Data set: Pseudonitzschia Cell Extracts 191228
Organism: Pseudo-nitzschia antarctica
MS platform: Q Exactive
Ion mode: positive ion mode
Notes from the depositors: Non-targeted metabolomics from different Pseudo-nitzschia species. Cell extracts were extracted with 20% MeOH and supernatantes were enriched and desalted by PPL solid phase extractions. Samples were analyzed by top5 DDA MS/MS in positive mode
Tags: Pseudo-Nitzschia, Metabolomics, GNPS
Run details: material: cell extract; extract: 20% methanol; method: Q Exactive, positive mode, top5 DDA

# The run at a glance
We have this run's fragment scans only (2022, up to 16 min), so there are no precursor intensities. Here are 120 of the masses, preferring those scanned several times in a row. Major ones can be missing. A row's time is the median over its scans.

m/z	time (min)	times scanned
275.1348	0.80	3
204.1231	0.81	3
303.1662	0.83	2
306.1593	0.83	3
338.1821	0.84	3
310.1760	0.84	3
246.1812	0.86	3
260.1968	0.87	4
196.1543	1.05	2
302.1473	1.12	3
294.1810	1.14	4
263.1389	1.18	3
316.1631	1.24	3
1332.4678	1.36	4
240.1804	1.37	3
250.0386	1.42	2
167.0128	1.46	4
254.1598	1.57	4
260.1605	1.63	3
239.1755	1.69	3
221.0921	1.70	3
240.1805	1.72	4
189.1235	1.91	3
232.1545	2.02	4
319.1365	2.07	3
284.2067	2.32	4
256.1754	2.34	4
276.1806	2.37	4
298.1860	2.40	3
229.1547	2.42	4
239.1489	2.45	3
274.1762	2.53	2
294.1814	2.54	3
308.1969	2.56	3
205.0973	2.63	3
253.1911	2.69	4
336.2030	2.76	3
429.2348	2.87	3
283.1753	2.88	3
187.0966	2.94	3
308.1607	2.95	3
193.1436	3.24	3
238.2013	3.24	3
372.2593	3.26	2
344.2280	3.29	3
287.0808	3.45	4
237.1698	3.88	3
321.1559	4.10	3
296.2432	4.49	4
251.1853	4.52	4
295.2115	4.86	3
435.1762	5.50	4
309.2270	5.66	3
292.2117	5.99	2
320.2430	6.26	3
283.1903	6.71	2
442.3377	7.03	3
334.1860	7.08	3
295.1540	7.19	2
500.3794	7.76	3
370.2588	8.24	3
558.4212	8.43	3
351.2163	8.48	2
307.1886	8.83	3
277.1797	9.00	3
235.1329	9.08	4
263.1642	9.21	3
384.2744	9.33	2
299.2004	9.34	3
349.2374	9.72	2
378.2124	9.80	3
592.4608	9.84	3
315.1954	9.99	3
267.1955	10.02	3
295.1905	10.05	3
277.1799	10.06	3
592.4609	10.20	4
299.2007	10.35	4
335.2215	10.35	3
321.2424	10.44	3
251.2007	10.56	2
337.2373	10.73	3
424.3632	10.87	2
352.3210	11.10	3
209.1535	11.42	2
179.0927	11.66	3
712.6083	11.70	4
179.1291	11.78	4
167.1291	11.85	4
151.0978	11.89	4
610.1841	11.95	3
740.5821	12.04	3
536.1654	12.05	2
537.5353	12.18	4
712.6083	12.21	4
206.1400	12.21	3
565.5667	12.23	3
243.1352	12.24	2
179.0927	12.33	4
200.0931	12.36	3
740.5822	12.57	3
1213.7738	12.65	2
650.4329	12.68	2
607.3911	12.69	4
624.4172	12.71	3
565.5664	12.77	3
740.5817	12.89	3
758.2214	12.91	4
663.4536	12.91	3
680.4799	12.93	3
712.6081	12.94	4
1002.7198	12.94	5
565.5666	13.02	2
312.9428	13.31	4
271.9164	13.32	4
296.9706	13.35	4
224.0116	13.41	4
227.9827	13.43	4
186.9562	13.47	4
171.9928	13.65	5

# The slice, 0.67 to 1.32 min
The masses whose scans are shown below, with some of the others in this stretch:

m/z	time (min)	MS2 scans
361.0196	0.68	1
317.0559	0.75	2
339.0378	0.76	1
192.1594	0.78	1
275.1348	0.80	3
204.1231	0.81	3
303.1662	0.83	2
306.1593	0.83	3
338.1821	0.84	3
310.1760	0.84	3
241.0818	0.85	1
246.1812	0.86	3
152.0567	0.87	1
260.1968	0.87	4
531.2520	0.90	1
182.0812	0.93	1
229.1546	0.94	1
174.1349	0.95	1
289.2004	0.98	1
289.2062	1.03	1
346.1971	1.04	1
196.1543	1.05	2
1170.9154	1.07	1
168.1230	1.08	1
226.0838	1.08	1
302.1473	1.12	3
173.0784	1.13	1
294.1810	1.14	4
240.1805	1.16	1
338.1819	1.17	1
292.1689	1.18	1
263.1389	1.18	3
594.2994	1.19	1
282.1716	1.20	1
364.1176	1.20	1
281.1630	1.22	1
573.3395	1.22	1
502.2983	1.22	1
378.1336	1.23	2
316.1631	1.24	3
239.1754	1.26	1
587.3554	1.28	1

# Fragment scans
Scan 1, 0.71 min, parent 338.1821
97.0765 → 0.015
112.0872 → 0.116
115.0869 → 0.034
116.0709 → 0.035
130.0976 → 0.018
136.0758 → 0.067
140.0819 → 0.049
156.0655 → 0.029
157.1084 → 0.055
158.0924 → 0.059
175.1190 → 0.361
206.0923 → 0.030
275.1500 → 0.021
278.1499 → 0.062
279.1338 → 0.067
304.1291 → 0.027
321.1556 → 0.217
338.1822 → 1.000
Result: C15H24N5O4+; most likely C15H23N5O4 as [M+H]+. No structure assigned. (p = 1.00).
Peaks: 97.0765 = C5H9N2+; 112.0872 = C5H10N3+; 115.0869 = C5H11N2O+; 116.0709 = C5H10NO2+; 130.0976 = C5H12N3O+; 136.0758 = C8H10NO+; 140.0819 = C6H10N3O+; 156.0655 = C7H10NO3+; 157.1084 = C6H13N4O+; 158.0924 = C6H12N3O2+; 175.1190 = C6H15N4O2+; 206.0923 = C10H12N3O2+; 278.1499 = C14H20N3O3+; 321.1556 = C15H21N4O4+; 338.1822 = precursor
Possible structures for C15H23N5O4 [M+H]+ (probability): 44% Arginyltyrosine, N=C(N)NCCCC(N)C(=O)NC(Cc1ccc(O)cc1)C(=O)O; 25% Kyotorphin, N=C(N)NCCCC(NC(=O)C(N)Cc1ccc(O)cc1)C(=O)O; 31% other

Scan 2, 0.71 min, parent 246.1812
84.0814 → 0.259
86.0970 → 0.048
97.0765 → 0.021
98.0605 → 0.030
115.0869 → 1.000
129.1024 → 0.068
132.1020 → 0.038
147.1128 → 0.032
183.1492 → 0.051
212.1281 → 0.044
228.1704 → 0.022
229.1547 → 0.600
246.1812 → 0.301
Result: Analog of H-Lys-Leu-OH (CC(C)CC(NC(=O)C(N)CCCCN)C(=O)O); mass difference -14.0157, -CH2. So [M+H]+ of C11H23N3O3. Suggests one CH2 fewer (demethylated form or lower homolog). The scaffold is a hypothesis.
Peaks: 84.0814 = C5H10N+; 86.0970 = C5H12N+; 115.0869 = C5H11N2O+; 129.1024 = C6H13N2O+; 132.1020 = C6H14NO2+; 147.1128 = C6H15N2O2+; 183.1492 = C10H19N2O+; 228.1704 = C11H22N3O2+; 229.1547 = C11H21N2O3+; 246.1812 = precursor

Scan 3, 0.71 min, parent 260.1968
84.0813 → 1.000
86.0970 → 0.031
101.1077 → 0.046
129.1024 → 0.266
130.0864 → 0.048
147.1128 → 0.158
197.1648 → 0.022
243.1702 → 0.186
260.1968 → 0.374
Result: C12H25N3O3, seen as [M+H]+. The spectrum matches H-Lys-Leu-OH, CC(C)CC(NC(=O)C(N)CCCCN)C(=O)O (MSI level 2). The spectrum does not separate it from Lysyl-Isoleucine (CCC(C)C(NC(=O)C(N)CCCCN)C(=O)O). Belongs to Organic acids and derivatives / Carboxylic acids and derivatives.
Peaks: 84.0813 = C5H10N+; 86.0970 = C5H12N+; 101.1077 = C5H13N2+; 129.1024 = C6H13N2O+; 130.0864 = C6H12NO2+; 147.1128 = C6H15N2O2+; 197.1648 = C11H21N2O+; 243.1702 = C12H23N2O3+; 260.1968 = precursor

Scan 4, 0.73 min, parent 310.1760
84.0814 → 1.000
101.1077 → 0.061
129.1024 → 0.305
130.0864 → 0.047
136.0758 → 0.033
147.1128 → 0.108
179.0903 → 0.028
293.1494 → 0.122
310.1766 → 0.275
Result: [M+H]+ of C15H23N3O4; a weak lead is H-Lys-Tyr-OH, NCCCCC(N)C(=O)NC(Cc1ccc(O)cc1)C(=O)O or something close to it. (p = 0.58). Likely class: Carboxylic acids and derivatives.
Peaks: 84.0814 = C5H10N+; 101.1077 = C5H13N2+; 129.1024 = C6H13N2O+; 130.0864 = C6H12NO2+; 147.1128 = C6H15N2O2+; 310.1766 = precursor

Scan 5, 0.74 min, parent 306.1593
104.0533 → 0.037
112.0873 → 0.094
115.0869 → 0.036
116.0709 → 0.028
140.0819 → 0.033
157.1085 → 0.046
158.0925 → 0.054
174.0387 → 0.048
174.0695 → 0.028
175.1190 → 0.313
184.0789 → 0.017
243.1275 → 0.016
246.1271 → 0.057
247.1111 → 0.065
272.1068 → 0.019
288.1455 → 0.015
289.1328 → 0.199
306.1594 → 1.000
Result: C11H24N5O3S+; most likely C11H23N5O3S as [M+H]+. No structure assigned. (p = 0.99). Likely class: Carboxylic acids and derivatives.
Peaks: 104.0533 = C4H10NS+; 112.0873 = C5H10N3+; 115.0869 = C5H11N2O+; 116.0709 = C5H10NO2+; 140.0819 = C6H10N3O+; 157.1085 = C6H13N4O+; 158.0925 = C6H12N3O2+; 174.0695 = C6H12N3OS+; 175.1190 = C6H15N4O2+; 184.0789 = C9H14NOS+; 243.1275 = C10H19N4OS+; 246.1271 = C10H20N3O2S+; 247.1111 = C10H19N2O3S+; 289.1328 = C11H21N4O3S+; 306.1594 = precursor
Possible structures for C11H23N5O3S [M+H]+ (probability): 21% Arginylmethionine, CSCCC(NC(=O)C(N)CCCNC(=N)N)C(=O)O; 6% methionylarginine, CSCCC(N)C(=O)NC(CCCNC(=N)N)C(=O)O; 73% other

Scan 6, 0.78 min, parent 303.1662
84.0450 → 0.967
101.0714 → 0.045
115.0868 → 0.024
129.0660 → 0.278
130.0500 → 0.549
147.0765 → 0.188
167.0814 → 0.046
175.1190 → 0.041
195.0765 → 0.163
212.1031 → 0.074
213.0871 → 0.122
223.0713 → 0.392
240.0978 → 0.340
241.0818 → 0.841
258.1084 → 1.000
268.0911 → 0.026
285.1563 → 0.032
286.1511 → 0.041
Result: Ion formula probably C12H23N4O5+. (p = 0.59).
Peaks: 84.0450 = C4H6NO+; 101.0714 = C4H9N2O+; 129.0660 = C5H9N2O2+; 130.0500 = C5H8NO3+; 147.0765 = C5H11N2O3+; 167.0814 = C8H11N2O2+; 175.1190 = C6H15N4O2+; 195.0765 = C9H11N2O3+; 212.1031 = C9H14N3O3+; 213.0871 = C9H13N2O4+; 240.0978 = C10H14N3O4+; 258.1084 = C10H16N3O5+

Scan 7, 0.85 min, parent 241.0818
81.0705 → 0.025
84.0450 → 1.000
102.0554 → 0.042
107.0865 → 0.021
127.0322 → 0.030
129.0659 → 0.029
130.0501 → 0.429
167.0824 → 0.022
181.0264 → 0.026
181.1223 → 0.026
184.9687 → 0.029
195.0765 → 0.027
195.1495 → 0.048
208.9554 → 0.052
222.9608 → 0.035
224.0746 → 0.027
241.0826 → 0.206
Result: Composition C10H13N2O5+; not identified further. (p = 0.99). Likely class: Carboxylic acids and derivatives.
Peaks: 84.0450 = C4H6NO+; 102.0554 = C4H8NO2+; 130.0501 = C5H8NO3+; 241.0826 = precursor
Possible structures for C10H14N2O6 [M+H-H2O]+ (probability): 21% PyroGlu-Glu, O=C(O)CCC(NC(=O)C1CCC(=O)N1)C(=O)O; 4% O=C(O)CCC1N=C(O)C(CCC(=O)O)N=C1O; 3% NC(CCC(=O)O)C(=O)N1C(=O)CCC1C(=O)O (in silico); 72% other

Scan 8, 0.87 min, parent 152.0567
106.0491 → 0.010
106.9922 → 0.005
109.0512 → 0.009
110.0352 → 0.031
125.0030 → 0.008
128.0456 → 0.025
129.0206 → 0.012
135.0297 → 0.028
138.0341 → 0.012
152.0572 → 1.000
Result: Ion formula probably C5H6N5O+. This spectrum alone may not be enough to confirm it.

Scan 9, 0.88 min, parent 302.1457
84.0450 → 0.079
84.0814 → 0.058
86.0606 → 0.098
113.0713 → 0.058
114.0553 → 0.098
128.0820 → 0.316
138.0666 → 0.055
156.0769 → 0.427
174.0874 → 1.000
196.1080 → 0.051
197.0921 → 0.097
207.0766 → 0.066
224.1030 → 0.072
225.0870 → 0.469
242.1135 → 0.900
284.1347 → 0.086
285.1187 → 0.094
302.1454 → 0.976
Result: C11H20N5O5+; most likely C11H19N5O5 as [M+H]+. No structure assigned. (p = 0.98). Likely class: Carboxylic acids and derivatives.
Peaks: 84.0450 = C4H6NO+; 84.0814 = C5H10N+; 86.0606 = C4H8NO+; 113.0713 = C5H9N2O+; 114.0553 = C5H8NO2+; 128.0820 = C5H10N3O+; 138.0666 = C6H8N3O+; 156.0769 = C6H10N3O2+; 174.0874 = C6H12N3O3+; 196.1080 = C9H14N3O2+; 197.0921 = C9H13N2O3+; 207.0766 = C10H11N2O3+; 224.1030 = C10H14N3O3+; 225.0870 = C10H13N2O4+; 242.1135 = C10H16N3O4+; 302.1454 = precursor
Possible structures for C11H19N5O5 [M+H]+ (probability): 13% N=C(N)NCCCC(=O)C(=O)NC(CCC(N)=O)C(=O)O (in silico); 87% other

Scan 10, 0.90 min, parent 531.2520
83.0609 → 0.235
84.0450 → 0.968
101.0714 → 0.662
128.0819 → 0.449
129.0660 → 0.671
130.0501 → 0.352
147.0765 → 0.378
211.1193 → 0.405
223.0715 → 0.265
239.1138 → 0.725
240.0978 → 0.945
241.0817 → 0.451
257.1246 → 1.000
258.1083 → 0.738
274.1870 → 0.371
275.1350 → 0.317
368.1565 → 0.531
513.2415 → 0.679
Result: By mass alone: 147.0765 C5H11N2O3+, 130.0501 C5H8NO3+, 129.0660 C5H9N2O2+, 128.0819 C5H10N3O+, 101.0714 C4H9N2O+, 84.0450 C4H6NO+, 83.0609 C4H7N2+. Tentative formulas, best first: C19H39N4O13+, score 0.23.

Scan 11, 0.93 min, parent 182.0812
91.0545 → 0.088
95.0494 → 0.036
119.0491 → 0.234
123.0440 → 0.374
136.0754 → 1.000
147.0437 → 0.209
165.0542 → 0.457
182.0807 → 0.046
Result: C9H11NO3, seen as [M+H]+; assigned to Tyrosine, NC(Cc1ccc(O)cc1)C(=O)O. (p = 0.92).
Peaks: 91.0545 = C7H7+ benzyl/tropylium; 119.0491 = C8H7O+; 123.0440 = C7H7O2+; 136.0754 = C8H10NO+ tyrosine immonium; 147.0437 = C9H7O2+; 165.0542 = C9H9O3+; 182.0807 = precursor
Possible structures for C9H11NO3 [M+H]+ (probability): 92% Tyrosine, NC(Cc1ccc(O)cc1)C(=O)O; 8% other

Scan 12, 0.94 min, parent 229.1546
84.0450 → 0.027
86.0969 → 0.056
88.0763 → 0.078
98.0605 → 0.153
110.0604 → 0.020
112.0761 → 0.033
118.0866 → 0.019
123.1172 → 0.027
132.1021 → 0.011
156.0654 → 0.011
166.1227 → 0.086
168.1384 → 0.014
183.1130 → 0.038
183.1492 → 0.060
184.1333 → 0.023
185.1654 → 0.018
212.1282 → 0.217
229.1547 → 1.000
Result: This mass peaks at the same time as that of scan 2, and the two masses fit one molecule, C11H23N3O3, as [M+H]+ there and [M+H-NH3]+ here. That would make the ion C11H21N2O3+.
Peaks: 84.0450 = C4H6NO+; 86.0969 = C5H12N+; 88.0763 = C4H10NO+; 98.0605 = C5H8NO+; 110.0604 = C6H8NO+; 112.0761 = C6H10NO+; 118.0866 = C5H12NO2+; 123.1172 = C9H15+; 132.1021 = C6H14NO2+; 156.0654 = C7H10NO3+; 166.1227 = C10H16NO+; 168.1384 = C10H18NO+; 183.1130 = C9H15N2O2+; 183.1492 = C10H19N2O+; 184.1333 = C10H18NO2+; 185.1654 = C10H21N2O+; 212.1282 = C11H18NO3+; 229.1547 = precursor

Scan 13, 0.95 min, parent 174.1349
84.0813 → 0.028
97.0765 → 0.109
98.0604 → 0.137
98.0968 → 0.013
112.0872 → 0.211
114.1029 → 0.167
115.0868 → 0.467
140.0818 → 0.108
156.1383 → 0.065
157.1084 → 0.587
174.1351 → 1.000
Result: C6H16N5O+; most likely C6H15N5O as [M+H]+. No structure assigned. (p = 0.94).
Peaks: 97.0765 = C5H9N2+; 112.0872 = C5H10N3+; 114.1029 = C5H12N3+; 115.0868 = C5H11N2O+; 157.1084 = C6H13N4O+; 174.1351 = precursor
Possible structures for C6H15N5O [M+H]+ (probability): 23% 2-amino-5-carbamimidamidopentanimidic acid, N=C(N)NCCCC(N)C(N)=O; 6% 4-(diaminomethylideneamino)butylurea, N=C(N)NCCCCNC(N)=O (in silico); 71% other

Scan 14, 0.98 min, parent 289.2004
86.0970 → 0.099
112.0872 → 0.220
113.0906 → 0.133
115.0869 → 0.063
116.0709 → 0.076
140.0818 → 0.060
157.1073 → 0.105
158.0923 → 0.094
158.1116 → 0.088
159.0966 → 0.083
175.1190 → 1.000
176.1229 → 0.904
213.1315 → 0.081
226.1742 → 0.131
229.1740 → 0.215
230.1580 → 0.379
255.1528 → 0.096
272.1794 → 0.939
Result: By mass alone: 140.0818 C6H10N3O+, 115.0869 C5H11N2O+, 112.0872 C5H10N3+, 86.0970 C5H12N+.

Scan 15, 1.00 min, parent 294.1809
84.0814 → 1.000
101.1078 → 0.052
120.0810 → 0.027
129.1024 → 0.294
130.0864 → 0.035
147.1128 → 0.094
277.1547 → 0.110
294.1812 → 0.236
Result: [M+H]+ of C15H23N3O3; a weak lead is Lysylphenylalanine, NCCCCC(N)C(=O)NC(Cc1ccccc1)C(=O)O or something close to it. (p = 0.59). Likely class: Carboxylic acids and derivatives.
Peaks: 84.0814 = C5H10N+; 101.1078 = C5H13N2+; 129.1024 = C6H13N2O+; 147.1128 = C6H15N2O2+; 277.1547 = C15H21N2O3+; 294.1812 = precursor

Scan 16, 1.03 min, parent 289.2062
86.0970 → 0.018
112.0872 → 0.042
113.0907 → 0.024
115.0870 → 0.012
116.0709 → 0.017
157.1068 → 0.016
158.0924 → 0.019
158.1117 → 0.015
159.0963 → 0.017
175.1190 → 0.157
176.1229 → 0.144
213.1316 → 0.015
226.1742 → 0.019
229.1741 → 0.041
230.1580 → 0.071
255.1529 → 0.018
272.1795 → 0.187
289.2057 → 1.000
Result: Precursor loses NH3 to 272.1795. By mass alone: 115.0870 C5H11N2O+, 112.0872 C5H10N3+, 86.0970 C5H12N+.

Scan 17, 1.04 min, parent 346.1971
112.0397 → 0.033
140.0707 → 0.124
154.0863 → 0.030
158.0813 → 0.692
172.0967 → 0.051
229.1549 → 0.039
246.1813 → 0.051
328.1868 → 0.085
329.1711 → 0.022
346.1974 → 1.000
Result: C15H28N3O6+; most likely C15H27N3O6 as [M+H]+. No structure assigned. (p = 1.00). Likely class: Carboxylic acids and derivatives.
Peaks: 112.0397 = C5H6NO2+; 140.0707 = C7H10NO2+; 154.0863 = C8H12NO2+; 158.0813 = C7H12NO3+; 172.0967 = C8H14NO3+; 229.1549 = C11H21N2O3+; 246.1813 = C11H24N3O3+; 328.1868 = C15H26N3O5+; 346.1974 = precursor
Possible structures for C15H27N3O6 [M+H]+ (probability): 22% O=C(O)CCC(=O)NCCCCNCCCNC(=O)CCC(=O)O (in silico); 78% other

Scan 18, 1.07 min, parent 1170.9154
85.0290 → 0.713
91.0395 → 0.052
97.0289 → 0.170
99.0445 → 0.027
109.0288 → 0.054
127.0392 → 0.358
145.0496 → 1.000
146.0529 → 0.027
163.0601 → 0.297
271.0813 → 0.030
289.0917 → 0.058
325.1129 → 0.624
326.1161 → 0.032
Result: By mass alone: 127.0392 C6H7O3+, 109.0288 C6H5O2+, 97.0289 C5H5O2+, 91.0395 C3H7O3+, 85.0290 C4H5O2+.

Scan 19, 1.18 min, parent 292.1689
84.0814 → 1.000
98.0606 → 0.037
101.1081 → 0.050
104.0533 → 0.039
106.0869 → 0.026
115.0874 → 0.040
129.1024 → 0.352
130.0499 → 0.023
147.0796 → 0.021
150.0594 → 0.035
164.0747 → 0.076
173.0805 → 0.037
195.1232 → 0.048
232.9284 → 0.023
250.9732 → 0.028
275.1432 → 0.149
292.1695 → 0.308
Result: C12H26N3O3S+; most likely C12H25N3O3S as [M+H]+. No structure assigned. (p = 0.81). Likely class: Carboxylic acids and derivatives.
Peaks: 84.0814 = C5H10N+; 101.1081 = C5H13N2+; 115.0874 = C5H11N2O+; 129.1024 = C6H13N2O+; 164.0747 = C6H14NO2S+; 275.1432 = C12H23N2O3S+; 292.1695 = precursor

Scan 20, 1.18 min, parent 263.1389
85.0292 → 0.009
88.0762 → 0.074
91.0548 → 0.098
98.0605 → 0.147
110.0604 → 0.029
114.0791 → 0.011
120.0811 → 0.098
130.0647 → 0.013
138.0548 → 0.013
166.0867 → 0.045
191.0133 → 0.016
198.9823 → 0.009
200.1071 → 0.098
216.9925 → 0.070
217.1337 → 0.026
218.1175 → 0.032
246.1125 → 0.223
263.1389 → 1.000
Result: Composition C14H19N2O3+; not identified further. (p = 1.00).
Peaks: 85.0292 = C4H5O2+; 88.0762 = C4H10NO+; 91.0548 = C7H7+; 98.0605 = C5H8NO+; 110.0604 = C6H8NO+; 120.0811 = C8H10N+; 130.0647 = C9H8N+; 138.0548 = C7H8NO2+; 166.0867 = C9H12NO2+; 200.1071 = C13H14NO+; 217.1337 = C13H17N2O+; 218.1175 = C13H16NO2+; 246.1125 = C14H16NO3+; 263.1389 = precursor

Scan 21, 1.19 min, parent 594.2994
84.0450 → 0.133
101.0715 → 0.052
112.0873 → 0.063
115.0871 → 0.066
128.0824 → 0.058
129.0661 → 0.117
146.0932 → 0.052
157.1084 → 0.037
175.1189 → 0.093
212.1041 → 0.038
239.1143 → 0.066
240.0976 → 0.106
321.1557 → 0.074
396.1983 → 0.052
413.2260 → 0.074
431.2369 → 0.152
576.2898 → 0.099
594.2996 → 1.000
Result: C25H40N9O8+; most likely C25H39N9O8 as [M+H]+. No structure assigned. (p = 0.71). Likely class: Polypeptides.
Peaks: 84.0450 = C4H6NO+; 101.0715 = C4H9N2O+; 112.0873 = C5H10N3+; 115.0871 = C5H11N2O+; 128.0824 = C5H10N3O+; 129.0661 = C5H9N2O2+; 146.0932 = C5H12N3O2+; 157.1084 = C6H13N4O+; 175.1189 = C6H15N4O2+; 212.1041 = C9H14N3O3+; 239.1143 = C10H15N4O3+; 240.0976 = C8H12N6O3+•; 413.2260 = C16H29N8O5+; 431.2369 = C16H31N8O6+; 576.2898 = C25H38N9O7+; 594.2996 = precursor

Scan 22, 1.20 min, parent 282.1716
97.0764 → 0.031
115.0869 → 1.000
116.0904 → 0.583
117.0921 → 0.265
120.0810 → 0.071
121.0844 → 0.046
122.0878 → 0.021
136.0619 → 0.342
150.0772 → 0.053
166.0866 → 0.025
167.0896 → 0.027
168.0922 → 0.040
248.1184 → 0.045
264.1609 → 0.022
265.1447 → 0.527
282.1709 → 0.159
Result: Precursor loses NH3 to 265.1447. By mass alone: 136.0619 C5H6N5+, 120.0810 C8H10N+.

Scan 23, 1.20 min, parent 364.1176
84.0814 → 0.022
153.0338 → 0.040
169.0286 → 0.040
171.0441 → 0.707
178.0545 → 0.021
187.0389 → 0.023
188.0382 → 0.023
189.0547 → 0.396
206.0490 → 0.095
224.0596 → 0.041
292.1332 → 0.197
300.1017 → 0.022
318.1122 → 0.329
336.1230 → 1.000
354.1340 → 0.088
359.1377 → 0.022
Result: Ion formula probably C21H18NO5+. (p = 0.88).
Peaks: 171.0441 = C11H7O2+; 189.0547 = C11H9O3+; 292.1332 = C19H18NO2+; 336.1230 = C20H18NO4+

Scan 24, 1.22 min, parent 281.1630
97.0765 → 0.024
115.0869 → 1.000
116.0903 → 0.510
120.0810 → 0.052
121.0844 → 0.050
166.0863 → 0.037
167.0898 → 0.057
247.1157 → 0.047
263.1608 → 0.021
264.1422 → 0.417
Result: By mass alone: 120.0810 C8H10N+, 115.0869 C5H11N2O+.

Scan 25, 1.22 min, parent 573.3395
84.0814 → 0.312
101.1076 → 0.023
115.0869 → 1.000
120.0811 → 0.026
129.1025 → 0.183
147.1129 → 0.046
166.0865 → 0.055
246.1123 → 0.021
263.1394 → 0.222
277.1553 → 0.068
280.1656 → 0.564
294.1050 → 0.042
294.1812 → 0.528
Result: By mass alone: 129.1025 C6H13N2O+, 115.0869 C5H11N2O+, 84.0814 C5H10N+. Tentative formulas, best first: C29H45N6O6+, score 0.10.

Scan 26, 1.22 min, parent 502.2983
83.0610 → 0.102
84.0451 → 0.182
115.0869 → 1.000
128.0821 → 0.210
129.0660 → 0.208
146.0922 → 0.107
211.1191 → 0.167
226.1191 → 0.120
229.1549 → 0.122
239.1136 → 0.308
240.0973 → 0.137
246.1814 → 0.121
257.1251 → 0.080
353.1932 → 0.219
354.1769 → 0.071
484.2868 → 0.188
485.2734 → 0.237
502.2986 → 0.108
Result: Ion formula probably C21H40N7O7+. (p = 0.84).
Peaks: 83.0610 = C4H7N2+; 84.0451 = C4H6NO+; 115.0869 = C5H11N2O+; 128.0821 = C5H10N3O+; 129.0660 = C5H9N2O2+; 146.0922 = C5H12N3O2+; 226.1191 = C10H16N3O3+; 229.1549 = C11H21N2O3+; 240.0973 = C8H12N6O3+•; 246.1814 = C11H24N3O3+; 257.1251 = C10H17N4O4+; 353.1932 = C15H25N6O4+; 485.2734 = C21H37N6O7+; 502.2986 = precursor

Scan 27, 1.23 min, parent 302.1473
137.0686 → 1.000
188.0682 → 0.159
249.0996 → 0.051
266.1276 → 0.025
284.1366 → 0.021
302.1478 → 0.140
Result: C14H21N3NaO3+; most likely C14H21N3O3 as [M+Na]+. No structure assigned. (p = 0.96). Likely class: Carboxylic acids and derivatives.
Peaks: 137.0686 = C5H10N2NaO+; 188.0682 = C9H11NNaO2+; 302.1478 = precursor

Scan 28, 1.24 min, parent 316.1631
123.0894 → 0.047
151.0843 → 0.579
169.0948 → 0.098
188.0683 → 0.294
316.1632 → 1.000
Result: [M+Na]+ of C15H23N3O3; a weak lead is Lysylphenylalanine, NCCCCC(N)C(=O)NC(Cc1ccccc1)C(=O)O or something close to it. (p = 0.61). Likely class: Carboxylic acids and derivatives.
Peaks: 123.0894 = C5H12N2Na+; 151.0843 = C6H12N2NaO+; 169.0948 = C6H14N2NaO2+; 188.0683 = C9H11NNaO2+; 316.1632 = precursor

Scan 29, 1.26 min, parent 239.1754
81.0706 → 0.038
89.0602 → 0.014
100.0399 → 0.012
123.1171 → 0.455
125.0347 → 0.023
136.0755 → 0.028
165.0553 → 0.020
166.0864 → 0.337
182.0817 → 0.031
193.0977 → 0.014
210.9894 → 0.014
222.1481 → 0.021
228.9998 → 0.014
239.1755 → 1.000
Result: C13H23N2O2+; most likely C13H22N2O2 as [M+H]+. No structure assigned. (p = 0.96).
Peaks: 81.0706 = C6H9+; 123.1171 = C9H15+; 125.0347 = C5H5N2O2+; 136.0755 = C8H10NO+; 166.0864 = C9H12NO2+; 239.1755 = precursor
Possible structures for C13H22N2O2 [M+H]+ (probability): 49% 1-(2,2,6,6-tetramethylpiperidin-4-yl)pyrrolidine-2,5-dione, CC1(C)CC(N2C(=O)CCC2=O)CC(C)(C)N1; 12% 1-(2,2,6,6-tetramethylpiperidin-4-yl)pyrrolidine-2,4-dione, CC1(C)CC(N2CC(=O)CC2=O)CC(C)(C)N1; 4% 3-(2,2,6,6-tetramethylpiperidin-4-yl)pyrrolidine-2,5-dione, CC1(C)CC(C2CC(=O)NC2=O)CC(C)(C)N1; 35% other

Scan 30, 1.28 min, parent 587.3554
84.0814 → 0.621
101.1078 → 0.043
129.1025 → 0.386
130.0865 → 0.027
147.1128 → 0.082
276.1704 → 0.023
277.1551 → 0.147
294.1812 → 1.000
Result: Elutes with scan 28, and together they fit one molecule, C15H23N3O3, as [M+Na]+ there and [2M+H]+ here. The ion is then C30H47N6O6+.
Peaks: 84.0814 = C5H10N+; 101.1078 = C5H13N2+; 129.1025 = C6H13N2O+; 147.1128 = C6H15N2O2+; 277.1551 = C15H21N2O3+; 294.1812 = C15H24N3O3+

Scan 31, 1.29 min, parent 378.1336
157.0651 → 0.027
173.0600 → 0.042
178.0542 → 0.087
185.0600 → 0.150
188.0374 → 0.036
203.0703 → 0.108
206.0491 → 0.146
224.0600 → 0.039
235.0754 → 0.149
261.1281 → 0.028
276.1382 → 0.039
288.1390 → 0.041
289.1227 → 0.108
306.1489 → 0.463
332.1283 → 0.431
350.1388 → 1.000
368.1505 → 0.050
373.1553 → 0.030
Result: Precursor loses CO to 350.1388, CH2O2 to 332.1283. Tentative formulas, best first: C14H24N3O7S+, score 0.32.

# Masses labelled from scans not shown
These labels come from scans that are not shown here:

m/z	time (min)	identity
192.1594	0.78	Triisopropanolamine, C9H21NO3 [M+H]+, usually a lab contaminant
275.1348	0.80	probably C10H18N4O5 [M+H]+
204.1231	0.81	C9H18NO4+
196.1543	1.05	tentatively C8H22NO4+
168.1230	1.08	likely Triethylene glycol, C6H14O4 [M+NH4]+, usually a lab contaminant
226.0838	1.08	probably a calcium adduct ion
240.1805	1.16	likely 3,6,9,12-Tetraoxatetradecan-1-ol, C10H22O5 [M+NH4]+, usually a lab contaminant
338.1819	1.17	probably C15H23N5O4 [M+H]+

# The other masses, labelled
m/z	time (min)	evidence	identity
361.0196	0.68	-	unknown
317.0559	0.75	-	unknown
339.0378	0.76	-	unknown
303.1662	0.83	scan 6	tentatively C12H23N4O5+
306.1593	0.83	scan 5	probably C11H23N5O3S [M+H]+
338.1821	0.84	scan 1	probably C15H23N5O4 [M+H]+
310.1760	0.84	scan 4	tentatively H-Lys-Tyr-OH or an isomer, C15H23N3O4 [M+H]+
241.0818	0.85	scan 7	C10H13N2O5+
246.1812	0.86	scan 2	probably C11H23N3O3 [M+H]+
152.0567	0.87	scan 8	tentatively C5H6N5O+
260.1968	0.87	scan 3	putatively H-Lys-Leu-OH or an isomer, C12H25N3O3 [M+H]+
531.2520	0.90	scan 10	unknown
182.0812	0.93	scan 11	Tyrosine, C9H11NO3 [M+H]+
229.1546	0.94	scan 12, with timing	probably [M+H-NH3]+ of the molecule that gives 246.1812 (C11H23N3O3)
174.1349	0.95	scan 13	probably C6H15N5O [M+H]+
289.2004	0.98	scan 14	unknown
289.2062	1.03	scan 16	unknown
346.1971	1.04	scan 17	probably C15H27N3O6 [M+H]+
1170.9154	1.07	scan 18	unknown
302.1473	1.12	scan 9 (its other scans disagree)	probably C11H19N5O5 [M+H]+
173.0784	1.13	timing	probably [M+Na]+ of the molecule that gives 168.1230 (likely Triethylene glycol), usually a lab contaminant
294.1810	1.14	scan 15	tentatively Lysylphenylalanine or an isomer, C15H23N3O3 [M+H]+
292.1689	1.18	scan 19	probably C12H25N3O3S [M+H]+
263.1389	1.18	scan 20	C14H19N2O3+
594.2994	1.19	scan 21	probably C25H39N9O8 [M+H]+
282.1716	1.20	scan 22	unknown
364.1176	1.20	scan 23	tentatively C21H18NO5+
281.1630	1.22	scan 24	unknown
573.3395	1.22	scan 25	unknown
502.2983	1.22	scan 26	tentatively C21H40N7O7+
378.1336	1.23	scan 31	unknown
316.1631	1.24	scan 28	tentatively Lysylphenylalanine or an isomer, C15H23N3O3 [M+Na]+
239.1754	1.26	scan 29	probably C13H22N2O2 [M+H]+
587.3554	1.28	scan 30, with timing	probably [2M+H]+ of the molecule that gives 316.1631 (tentatively Lysylphenylalanine or an isomer)

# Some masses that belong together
- At 0.86 min, 2 masses probably come from one molecule, C11H23N3O3: 246.1812 [M+H]+ and 229.1546 [M+H-NH3]+.
- At 1.08 min, 2 masses probably come from one molecule, likely Triethylene glycol (C6H14O4), usually a lab contaminant: 168.1230 [M+NH4]+ and 173.0784 [M+Na]+.
- At 1.24 min, 2 masses probably come from one molecule, tentatively Lysylphenylalanine or an isomer (C15H23N3O3): 316.1631 [M+Na]+ and 587.3554 [2M+H]+.